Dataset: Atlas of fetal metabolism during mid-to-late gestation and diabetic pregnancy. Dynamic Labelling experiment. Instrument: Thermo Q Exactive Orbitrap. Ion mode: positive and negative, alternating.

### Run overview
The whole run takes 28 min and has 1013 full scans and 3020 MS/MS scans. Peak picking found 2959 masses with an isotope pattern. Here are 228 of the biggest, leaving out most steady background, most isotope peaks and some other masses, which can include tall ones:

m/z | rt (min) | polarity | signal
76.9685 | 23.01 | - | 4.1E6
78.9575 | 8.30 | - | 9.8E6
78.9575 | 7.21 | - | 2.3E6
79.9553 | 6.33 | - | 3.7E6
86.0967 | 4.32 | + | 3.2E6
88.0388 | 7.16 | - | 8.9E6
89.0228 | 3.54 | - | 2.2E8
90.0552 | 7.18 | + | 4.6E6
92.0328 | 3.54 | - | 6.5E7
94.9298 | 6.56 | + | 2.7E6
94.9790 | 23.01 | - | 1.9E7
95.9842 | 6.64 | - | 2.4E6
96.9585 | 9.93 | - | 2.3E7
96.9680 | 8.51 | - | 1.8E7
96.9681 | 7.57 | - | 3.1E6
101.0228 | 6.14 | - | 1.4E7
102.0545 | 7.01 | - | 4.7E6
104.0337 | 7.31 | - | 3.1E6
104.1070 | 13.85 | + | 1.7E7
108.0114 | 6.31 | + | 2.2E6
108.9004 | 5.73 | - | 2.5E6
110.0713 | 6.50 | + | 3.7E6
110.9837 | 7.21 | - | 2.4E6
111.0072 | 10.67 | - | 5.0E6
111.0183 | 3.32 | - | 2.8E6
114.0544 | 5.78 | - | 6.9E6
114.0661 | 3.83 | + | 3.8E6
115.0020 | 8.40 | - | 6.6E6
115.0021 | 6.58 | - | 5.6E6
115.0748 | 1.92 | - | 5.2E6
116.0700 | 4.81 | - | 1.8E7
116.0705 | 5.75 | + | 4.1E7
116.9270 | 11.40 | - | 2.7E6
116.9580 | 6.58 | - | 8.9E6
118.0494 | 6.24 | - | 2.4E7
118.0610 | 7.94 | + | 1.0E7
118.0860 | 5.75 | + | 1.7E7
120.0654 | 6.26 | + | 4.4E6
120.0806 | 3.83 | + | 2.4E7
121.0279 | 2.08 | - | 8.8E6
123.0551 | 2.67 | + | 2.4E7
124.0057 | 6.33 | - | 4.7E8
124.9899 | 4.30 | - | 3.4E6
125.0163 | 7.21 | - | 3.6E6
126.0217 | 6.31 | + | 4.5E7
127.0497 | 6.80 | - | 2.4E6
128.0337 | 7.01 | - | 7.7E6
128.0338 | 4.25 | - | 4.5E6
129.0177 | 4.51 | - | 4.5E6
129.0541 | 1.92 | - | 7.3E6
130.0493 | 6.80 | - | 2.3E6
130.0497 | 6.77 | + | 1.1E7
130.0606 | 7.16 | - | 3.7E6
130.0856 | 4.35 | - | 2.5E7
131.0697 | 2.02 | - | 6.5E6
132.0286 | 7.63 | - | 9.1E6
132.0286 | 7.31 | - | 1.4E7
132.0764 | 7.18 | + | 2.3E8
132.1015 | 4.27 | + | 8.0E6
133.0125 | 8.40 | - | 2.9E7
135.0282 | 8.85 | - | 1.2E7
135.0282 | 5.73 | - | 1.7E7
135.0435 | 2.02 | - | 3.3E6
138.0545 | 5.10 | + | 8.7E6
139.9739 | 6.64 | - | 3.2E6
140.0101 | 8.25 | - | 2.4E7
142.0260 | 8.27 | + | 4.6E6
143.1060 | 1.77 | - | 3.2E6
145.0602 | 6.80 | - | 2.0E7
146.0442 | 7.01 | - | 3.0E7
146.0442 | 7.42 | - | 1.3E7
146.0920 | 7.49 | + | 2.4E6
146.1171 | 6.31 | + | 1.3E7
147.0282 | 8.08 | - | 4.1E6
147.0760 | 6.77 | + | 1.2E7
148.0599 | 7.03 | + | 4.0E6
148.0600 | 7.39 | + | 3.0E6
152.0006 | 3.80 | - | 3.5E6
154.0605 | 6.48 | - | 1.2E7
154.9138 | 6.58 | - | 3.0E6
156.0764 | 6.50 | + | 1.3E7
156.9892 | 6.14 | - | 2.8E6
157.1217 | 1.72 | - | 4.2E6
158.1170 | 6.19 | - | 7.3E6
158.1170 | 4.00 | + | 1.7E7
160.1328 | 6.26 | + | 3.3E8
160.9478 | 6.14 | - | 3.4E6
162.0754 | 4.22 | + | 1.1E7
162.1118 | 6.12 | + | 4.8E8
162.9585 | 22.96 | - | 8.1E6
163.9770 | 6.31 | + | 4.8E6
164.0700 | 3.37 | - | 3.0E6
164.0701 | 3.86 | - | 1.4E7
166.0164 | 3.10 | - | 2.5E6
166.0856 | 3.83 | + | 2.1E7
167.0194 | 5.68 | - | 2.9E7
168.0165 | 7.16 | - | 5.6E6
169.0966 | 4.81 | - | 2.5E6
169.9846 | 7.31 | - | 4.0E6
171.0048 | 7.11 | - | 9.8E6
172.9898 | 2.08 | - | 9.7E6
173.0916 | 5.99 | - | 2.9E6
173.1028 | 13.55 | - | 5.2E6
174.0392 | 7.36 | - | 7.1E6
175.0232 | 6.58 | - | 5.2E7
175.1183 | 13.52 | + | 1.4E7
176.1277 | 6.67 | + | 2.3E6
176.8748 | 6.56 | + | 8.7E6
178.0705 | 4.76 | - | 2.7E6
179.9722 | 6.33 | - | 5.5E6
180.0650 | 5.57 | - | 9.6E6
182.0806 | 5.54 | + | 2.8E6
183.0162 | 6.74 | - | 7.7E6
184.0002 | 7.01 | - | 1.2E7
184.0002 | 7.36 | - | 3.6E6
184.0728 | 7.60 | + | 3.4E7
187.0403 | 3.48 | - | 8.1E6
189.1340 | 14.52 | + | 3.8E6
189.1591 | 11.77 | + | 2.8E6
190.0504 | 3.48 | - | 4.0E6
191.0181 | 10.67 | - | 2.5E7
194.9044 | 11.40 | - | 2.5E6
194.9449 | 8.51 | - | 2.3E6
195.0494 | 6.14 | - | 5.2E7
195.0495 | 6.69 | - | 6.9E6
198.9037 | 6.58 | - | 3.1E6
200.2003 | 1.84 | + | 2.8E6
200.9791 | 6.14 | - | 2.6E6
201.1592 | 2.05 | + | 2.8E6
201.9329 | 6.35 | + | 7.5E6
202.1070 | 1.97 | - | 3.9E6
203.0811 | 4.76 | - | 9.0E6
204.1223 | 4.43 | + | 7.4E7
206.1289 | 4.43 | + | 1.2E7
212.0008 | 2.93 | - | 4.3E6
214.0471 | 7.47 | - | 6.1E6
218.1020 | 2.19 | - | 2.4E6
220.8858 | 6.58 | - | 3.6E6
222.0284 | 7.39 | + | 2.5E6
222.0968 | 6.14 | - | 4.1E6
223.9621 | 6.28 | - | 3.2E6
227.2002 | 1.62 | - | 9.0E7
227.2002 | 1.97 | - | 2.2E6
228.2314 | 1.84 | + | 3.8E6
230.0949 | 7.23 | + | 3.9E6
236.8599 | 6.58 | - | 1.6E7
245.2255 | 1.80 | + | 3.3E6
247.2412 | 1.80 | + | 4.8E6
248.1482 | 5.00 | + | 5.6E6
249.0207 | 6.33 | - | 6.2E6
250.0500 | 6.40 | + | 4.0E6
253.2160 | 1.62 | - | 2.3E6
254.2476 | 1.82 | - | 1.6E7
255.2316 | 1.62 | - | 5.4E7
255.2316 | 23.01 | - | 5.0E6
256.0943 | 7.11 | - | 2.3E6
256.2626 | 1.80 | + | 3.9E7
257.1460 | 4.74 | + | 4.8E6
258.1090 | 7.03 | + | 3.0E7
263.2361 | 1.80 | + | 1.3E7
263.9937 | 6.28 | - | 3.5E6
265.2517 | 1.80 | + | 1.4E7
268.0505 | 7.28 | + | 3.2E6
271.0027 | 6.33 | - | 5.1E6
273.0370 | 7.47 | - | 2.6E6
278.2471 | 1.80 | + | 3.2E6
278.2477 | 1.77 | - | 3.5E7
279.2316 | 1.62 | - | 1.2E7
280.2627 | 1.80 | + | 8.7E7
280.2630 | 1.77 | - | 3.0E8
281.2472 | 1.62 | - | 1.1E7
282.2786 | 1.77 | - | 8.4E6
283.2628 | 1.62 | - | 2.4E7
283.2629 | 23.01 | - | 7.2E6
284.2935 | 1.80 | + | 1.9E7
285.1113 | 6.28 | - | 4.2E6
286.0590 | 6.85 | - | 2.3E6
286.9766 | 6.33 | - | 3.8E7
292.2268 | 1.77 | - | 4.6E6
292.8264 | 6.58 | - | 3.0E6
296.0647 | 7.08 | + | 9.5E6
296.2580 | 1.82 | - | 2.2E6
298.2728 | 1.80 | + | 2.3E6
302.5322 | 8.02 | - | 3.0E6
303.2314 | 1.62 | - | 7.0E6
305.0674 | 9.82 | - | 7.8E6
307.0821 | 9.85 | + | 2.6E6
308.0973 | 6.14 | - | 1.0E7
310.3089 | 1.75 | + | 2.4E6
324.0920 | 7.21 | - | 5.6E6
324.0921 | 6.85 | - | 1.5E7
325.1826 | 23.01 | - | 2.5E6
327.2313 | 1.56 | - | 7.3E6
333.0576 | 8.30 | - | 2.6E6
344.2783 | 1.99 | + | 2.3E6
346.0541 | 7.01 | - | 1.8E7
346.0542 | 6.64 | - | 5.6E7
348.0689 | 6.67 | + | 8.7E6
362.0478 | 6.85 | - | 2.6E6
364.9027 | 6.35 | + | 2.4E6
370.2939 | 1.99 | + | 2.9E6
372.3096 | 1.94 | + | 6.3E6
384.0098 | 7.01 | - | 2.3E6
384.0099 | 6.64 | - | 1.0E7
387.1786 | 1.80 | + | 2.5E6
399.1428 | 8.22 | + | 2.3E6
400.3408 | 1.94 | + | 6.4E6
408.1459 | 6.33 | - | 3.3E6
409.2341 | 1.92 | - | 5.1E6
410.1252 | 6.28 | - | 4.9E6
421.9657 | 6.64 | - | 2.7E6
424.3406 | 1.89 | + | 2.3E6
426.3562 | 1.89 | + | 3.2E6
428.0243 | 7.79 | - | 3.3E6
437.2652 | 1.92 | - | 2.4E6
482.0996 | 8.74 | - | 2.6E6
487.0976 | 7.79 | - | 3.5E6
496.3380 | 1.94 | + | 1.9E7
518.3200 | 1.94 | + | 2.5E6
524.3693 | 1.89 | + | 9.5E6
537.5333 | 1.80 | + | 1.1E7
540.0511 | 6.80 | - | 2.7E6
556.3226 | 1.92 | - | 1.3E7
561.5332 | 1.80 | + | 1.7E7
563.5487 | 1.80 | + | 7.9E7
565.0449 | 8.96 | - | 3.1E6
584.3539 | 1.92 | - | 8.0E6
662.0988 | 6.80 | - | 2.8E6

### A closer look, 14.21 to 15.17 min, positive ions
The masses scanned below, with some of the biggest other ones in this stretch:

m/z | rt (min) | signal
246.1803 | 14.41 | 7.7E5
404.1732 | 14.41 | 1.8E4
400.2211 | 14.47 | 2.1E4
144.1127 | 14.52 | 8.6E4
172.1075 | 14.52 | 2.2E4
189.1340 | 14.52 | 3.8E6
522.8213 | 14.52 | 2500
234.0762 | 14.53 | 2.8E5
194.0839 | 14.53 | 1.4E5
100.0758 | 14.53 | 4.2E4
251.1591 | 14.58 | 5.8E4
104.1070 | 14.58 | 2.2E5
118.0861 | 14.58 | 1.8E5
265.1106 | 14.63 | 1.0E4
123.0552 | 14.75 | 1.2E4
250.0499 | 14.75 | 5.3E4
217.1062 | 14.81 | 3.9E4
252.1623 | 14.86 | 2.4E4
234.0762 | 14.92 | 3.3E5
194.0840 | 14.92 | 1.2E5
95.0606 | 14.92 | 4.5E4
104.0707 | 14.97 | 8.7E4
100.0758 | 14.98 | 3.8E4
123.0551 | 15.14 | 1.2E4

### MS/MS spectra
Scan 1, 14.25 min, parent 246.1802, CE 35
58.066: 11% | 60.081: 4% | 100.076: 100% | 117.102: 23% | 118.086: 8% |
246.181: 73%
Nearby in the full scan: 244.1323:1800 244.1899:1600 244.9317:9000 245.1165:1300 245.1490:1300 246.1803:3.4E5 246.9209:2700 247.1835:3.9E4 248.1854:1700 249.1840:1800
Ion C11H24N3O3+, likely [M]+ of C11H24N3O3; structure open.
Candidates for C11H24N3O3 [M]+, with the chance of each: C[N+](C)(C)CC(=O)NCCCCC(N)C(=O)O: 0.22; C[N+](C)(C)CC(=O)NC(CCCCN)C(=O)O (in silico): 0.12; something else: 0.66

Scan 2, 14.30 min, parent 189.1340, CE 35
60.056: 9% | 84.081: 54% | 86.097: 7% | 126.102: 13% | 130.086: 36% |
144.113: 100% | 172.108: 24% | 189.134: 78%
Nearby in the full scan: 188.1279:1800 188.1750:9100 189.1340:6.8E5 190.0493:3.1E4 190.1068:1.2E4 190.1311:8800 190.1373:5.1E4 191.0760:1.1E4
The precursor loses H3N (ammonia) to 172.108. C7H16N4O2, seen as [M+H]+. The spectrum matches Homoarginine, N=C(N)NCCCCC(N)C(=O)O (MSI level 2). (Organic acids and derivatives / Carboxylic acids and derivatives)

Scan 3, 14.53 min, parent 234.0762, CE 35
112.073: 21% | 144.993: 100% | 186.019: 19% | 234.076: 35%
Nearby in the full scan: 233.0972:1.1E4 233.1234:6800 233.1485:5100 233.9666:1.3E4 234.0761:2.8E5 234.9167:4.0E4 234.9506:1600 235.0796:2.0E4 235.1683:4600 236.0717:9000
Assigned ions: 144.993 C3H6NaO3S+, 112.073 C4H11NNaO+. [M+Na]+ of C7H17NO4S; best candidate, uncertain: C[N+](C)(CCO)CCCS(=O)(=O)[O-]. Class: Organic sulfonic acids and derivatives.
Candidates for C7H17NO4S [M+Na]+, with the chance of each: C[N+](C)(CCO)CCCS(=O)(=O)[O-]: 0.52; something else: 0.48

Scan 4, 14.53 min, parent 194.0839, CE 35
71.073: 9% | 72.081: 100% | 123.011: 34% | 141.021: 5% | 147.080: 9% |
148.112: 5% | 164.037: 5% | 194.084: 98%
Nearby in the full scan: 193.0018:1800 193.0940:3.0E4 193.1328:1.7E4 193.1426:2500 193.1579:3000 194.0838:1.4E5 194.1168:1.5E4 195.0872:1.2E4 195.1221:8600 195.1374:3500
Tentative composition C7H16NO3S+.

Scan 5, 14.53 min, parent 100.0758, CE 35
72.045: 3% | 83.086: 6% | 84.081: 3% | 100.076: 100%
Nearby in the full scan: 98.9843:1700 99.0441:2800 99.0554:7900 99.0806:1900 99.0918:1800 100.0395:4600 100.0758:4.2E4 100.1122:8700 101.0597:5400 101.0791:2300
Neutral losses: C2H4 to 72.045. Tentative composition C5H10NO+.

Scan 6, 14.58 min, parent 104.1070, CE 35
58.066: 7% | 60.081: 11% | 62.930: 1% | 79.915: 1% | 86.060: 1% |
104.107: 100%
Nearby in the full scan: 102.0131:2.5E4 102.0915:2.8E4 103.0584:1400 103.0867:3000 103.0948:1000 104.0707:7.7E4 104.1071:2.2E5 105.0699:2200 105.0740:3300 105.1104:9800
Neutral losses: C2H6O to 58.066. [M]+ of C5H14NO; a weak lead is Choline, C[N+](C)(C)CCO or something close to it. Class: Organonitrogen compounds.
Candidates for C5H14NO [M]+, with the chance of each: Choline, C[N+](C)(C)CCO: 0.46; something else: 0.54

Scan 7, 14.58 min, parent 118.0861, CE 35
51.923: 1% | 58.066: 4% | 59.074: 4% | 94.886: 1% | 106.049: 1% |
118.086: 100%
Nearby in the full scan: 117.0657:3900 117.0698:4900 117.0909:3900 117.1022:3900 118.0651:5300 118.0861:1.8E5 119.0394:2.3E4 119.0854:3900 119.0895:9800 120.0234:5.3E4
The ion is C5H12NO2+. Class: Carboxylic acids and derivatives.

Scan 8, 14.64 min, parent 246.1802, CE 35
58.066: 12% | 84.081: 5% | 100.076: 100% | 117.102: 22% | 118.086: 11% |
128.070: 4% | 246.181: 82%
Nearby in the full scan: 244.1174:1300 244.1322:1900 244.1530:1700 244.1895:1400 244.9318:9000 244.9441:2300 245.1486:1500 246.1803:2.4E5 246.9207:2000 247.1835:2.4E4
Fragment formulas: 118.086 C5H12NO2+, 117.102 C5H13N2O+, 100.076 C5H10NO+, 58.066 C3H8N+. Ion C11H24N3O3+, likely [M]+ of C11H24N3O3; structure open.
Candidates for C11H24N3O3 [M]+, with the chance of each: C[N+](C)(C)CC(=O)NCCCCC(N)C(=O)O: 0.22; C[N+](C)(C)CC(=O)NC(CCCCN)C(=O)O (in silico): 0.12; something else: 0.66

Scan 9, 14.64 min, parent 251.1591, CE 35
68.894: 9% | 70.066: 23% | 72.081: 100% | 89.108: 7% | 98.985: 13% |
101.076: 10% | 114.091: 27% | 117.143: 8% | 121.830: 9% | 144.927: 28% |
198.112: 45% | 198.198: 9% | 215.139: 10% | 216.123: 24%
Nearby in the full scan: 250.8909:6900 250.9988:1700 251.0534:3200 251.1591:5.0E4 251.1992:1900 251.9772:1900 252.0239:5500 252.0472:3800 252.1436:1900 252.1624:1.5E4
Neutral losses: H2O + NH3 to 216.123, 2 H2O to 215.139. Small ions: 89.108 C4H13N2+, 72.081 C4H10N+, 70.066 C4H8N+. No formula scored well. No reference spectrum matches.

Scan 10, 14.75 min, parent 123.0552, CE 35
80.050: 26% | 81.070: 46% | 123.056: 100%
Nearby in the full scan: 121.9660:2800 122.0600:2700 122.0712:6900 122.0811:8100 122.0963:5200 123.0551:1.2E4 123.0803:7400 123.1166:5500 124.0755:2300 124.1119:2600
Neutral losses: HNCO to 80.050. Tentative composition C6H7N2O+. The spectrum may be mixed.

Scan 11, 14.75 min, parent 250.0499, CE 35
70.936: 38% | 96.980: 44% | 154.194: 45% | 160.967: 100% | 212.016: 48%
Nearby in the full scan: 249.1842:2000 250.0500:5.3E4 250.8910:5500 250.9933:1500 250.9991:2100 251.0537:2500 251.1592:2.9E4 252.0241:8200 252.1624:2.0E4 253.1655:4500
Likely inorganic or metal-containing ion.

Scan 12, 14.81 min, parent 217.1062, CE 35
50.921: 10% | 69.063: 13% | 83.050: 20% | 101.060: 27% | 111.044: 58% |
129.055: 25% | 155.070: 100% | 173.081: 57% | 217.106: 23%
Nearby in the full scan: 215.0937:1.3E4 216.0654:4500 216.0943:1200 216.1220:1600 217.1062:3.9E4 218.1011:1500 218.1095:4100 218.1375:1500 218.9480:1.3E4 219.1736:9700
Peaks explained: 173.081 C8H13O4+, 155.070 C8H11O3+, 111.044 C6H7O2+. Ion C10H17O5+, likely [M+H]+ of C10H16O5; structure open.

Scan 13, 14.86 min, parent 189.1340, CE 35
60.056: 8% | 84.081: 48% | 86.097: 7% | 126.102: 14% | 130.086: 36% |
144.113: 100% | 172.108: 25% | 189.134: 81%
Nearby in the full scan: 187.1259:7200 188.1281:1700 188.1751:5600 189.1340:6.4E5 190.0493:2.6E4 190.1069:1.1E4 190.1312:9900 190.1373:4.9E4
Fragments: 172.108 C7H14N3O2+, 144.113 C6H14N3O+, 130.086 C6H12NO2+, 84.081 C5H10N+. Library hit: Homoarginine; C7H16N4O2; [M+H]+; N=C(N)NCCCCC(N)C(=O)O. (Organic acids and derivatives > Carboxylic acids and derivatives)

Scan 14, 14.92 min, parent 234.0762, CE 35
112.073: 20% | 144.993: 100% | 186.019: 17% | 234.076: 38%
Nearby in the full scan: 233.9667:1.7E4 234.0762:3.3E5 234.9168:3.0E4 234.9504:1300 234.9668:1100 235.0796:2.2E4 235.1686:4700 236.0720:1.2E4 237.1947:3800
[M+Na]+ of C7H17NO4S; best candidate, uncertain: C[N+](C)(CCO)CCCS(=O)(=O)[O-]. Class: Organic sulfonic acids and derivatives.
Candidates for C7H17NO4S [M+Na]+, with the chance of each: C[N+](C)(CCO)CCCS(=O)(=O)[O-]: 0.52; something else: 0.48

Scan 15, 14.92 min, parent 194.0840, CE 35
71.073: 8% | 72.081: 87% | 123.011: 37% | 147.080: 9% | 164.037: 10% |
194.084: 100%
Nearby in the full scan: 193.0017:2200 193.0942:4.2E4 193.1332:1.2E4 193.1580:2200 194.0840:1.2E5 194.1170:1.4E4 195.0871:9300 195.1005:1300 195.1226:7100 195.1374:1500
Tentative composition C7H16NO3S+.

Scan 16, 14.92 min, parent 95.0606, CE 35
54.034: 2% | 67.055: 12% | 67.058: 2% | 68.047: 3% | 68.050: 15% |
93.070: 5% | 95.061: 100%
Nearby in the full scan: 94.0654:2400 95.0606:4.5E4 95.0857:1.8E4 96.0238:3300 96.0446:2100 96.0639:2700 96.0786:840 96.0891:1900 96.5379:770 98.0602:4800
Neutral losses: HCN to 68.050. Fragments: 68.050 C4H6N+, 54.034 C3H4N+. Ion C5H7N2+, likely [M+H]+ of C5H6N2; structure open.

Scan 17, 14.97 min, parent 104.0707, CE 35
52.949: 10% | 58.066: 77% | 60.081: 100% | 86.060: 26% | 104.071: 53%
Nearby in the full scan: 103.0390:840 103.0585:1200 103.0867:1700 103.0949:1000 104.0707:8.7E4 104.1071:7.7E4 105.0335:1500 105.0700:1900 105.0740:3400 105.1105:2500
Neutral losses: H2O to 86.060, CO2 to 60.081, CH2O2 to 58.066. Ion C4H10NO2+, likely [M+H]+ of C4H9NO2; structure open.
Candidates for C4H9NO2 [M+H]+, with the chance of each: N-Ethylglycine, CCNCC(=O)O: 0.17; something else: 0.83

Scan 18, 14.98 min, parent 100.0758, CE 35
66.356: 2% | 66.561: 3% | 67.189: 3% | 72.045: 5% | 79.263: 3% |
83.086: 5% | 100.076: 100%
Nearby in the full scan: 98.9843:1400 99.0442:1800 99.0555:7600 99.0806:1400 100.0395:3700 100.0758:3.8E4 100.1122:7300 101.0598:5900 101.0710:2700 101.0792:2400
Neutral losses: C2H4 to 72.045. The ion is C5H10NO+. This scan alone may not settle the call.

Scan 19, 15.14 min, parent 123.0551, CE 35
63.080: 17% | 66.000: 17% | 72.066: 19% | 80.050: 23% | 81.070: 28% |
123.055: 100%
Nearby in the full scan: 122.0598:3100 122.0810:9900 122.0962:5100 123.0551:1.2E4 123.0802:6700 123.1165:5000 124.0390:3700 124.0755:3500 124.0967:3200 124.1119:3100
Neutral losses: HNCO to 80.050. Tentative composition C6H7N2O+. The spectrum may be mixed.

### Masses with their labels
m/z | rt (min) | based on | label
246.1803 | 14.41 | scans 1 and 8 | probably C11H24N3O3 [M]+
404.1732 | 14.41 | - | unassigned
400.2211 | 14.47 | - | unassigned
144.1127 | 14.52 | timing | probably an in-source fragment of the molecule that gives 189.1340 (putatively Homoarginine)
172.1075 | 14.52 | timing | probably [M+H-NH3]+ of the molecule that gives 189.1340 (putatively Homoarginine)
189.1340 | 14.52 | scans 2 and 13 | putatively Homoarginine, C7H16N4O2 [M+H]+
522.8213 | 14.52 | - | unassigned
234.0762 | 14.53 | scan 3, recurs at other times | tentatively C[N+](C)(CCO)CCCS(=O)(=O)[O-], C7H17NO4S [M+Na]+, usually a lab contaminant (perhaps background, or a peak's tail)
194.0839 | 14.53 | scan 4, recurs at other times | tentatively C7H16NO3S+ (perhaps background, or a peak's tail)
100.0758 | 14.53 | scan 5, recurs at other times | tentatively C5H10NO+ (perhaps background, or a peak's tail)
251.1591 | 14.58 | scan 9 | unassigned
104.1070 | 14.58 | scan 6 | tentatively Choline or an isomer, C5H14NO [M]+
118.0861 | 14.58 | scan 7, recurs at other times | C5H12NO2+ (perhaps background, or a peak's tail)
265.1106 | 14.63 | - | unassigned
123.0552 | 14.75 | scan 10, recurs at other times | tentatively C6H7N2O+ (the spectrum may be mixed) (perhaps background, or a peak's tail)
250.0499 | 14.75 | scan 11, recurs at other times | probably an inorganic or metal-containing ion (perhaps background, or a peak's tail)
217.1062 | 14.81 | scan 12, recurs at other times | probably C10H16O5 [M+H]+ (perhaps background, or a peak's tail)
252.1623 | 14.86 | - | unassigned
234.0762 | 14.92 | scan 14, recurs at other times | tentatively C[N+](C)(CCO)CCCS(=O)(=O)[O-], C7H17NO4S [M+Na]+, usually a lab contaminant (perhaps background, or a peak's tail)
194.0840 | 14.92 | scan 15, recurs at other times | tentatively C7H16NO3S+ (perhaps background, or a peak's tail)
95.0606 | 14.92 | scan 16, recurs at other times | probably C5H6N2 [M+H]+ (perhaps background, or a peak's tail)
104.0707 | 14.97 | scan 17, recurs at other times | probably C4H9NO2 [M+H]+ (perhaps background, or a peak's tail)
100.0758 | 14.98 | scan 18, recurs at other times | probably C5H10NO+ (perhaps background, or a peak's tail)
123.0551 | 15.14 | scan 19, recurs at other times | tentatively C6H7N2O+ (the spectrum may be mixed) (perhaps background, or a peak's tail)

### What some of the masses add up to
- At 14.52 min, 3 masses probably come from one molecule, putatively Homoarginine (C7H16N4O2): 189.1340 [M+H]+, 172.1075 [M+H-NH3]+ and 144.1127 fragment.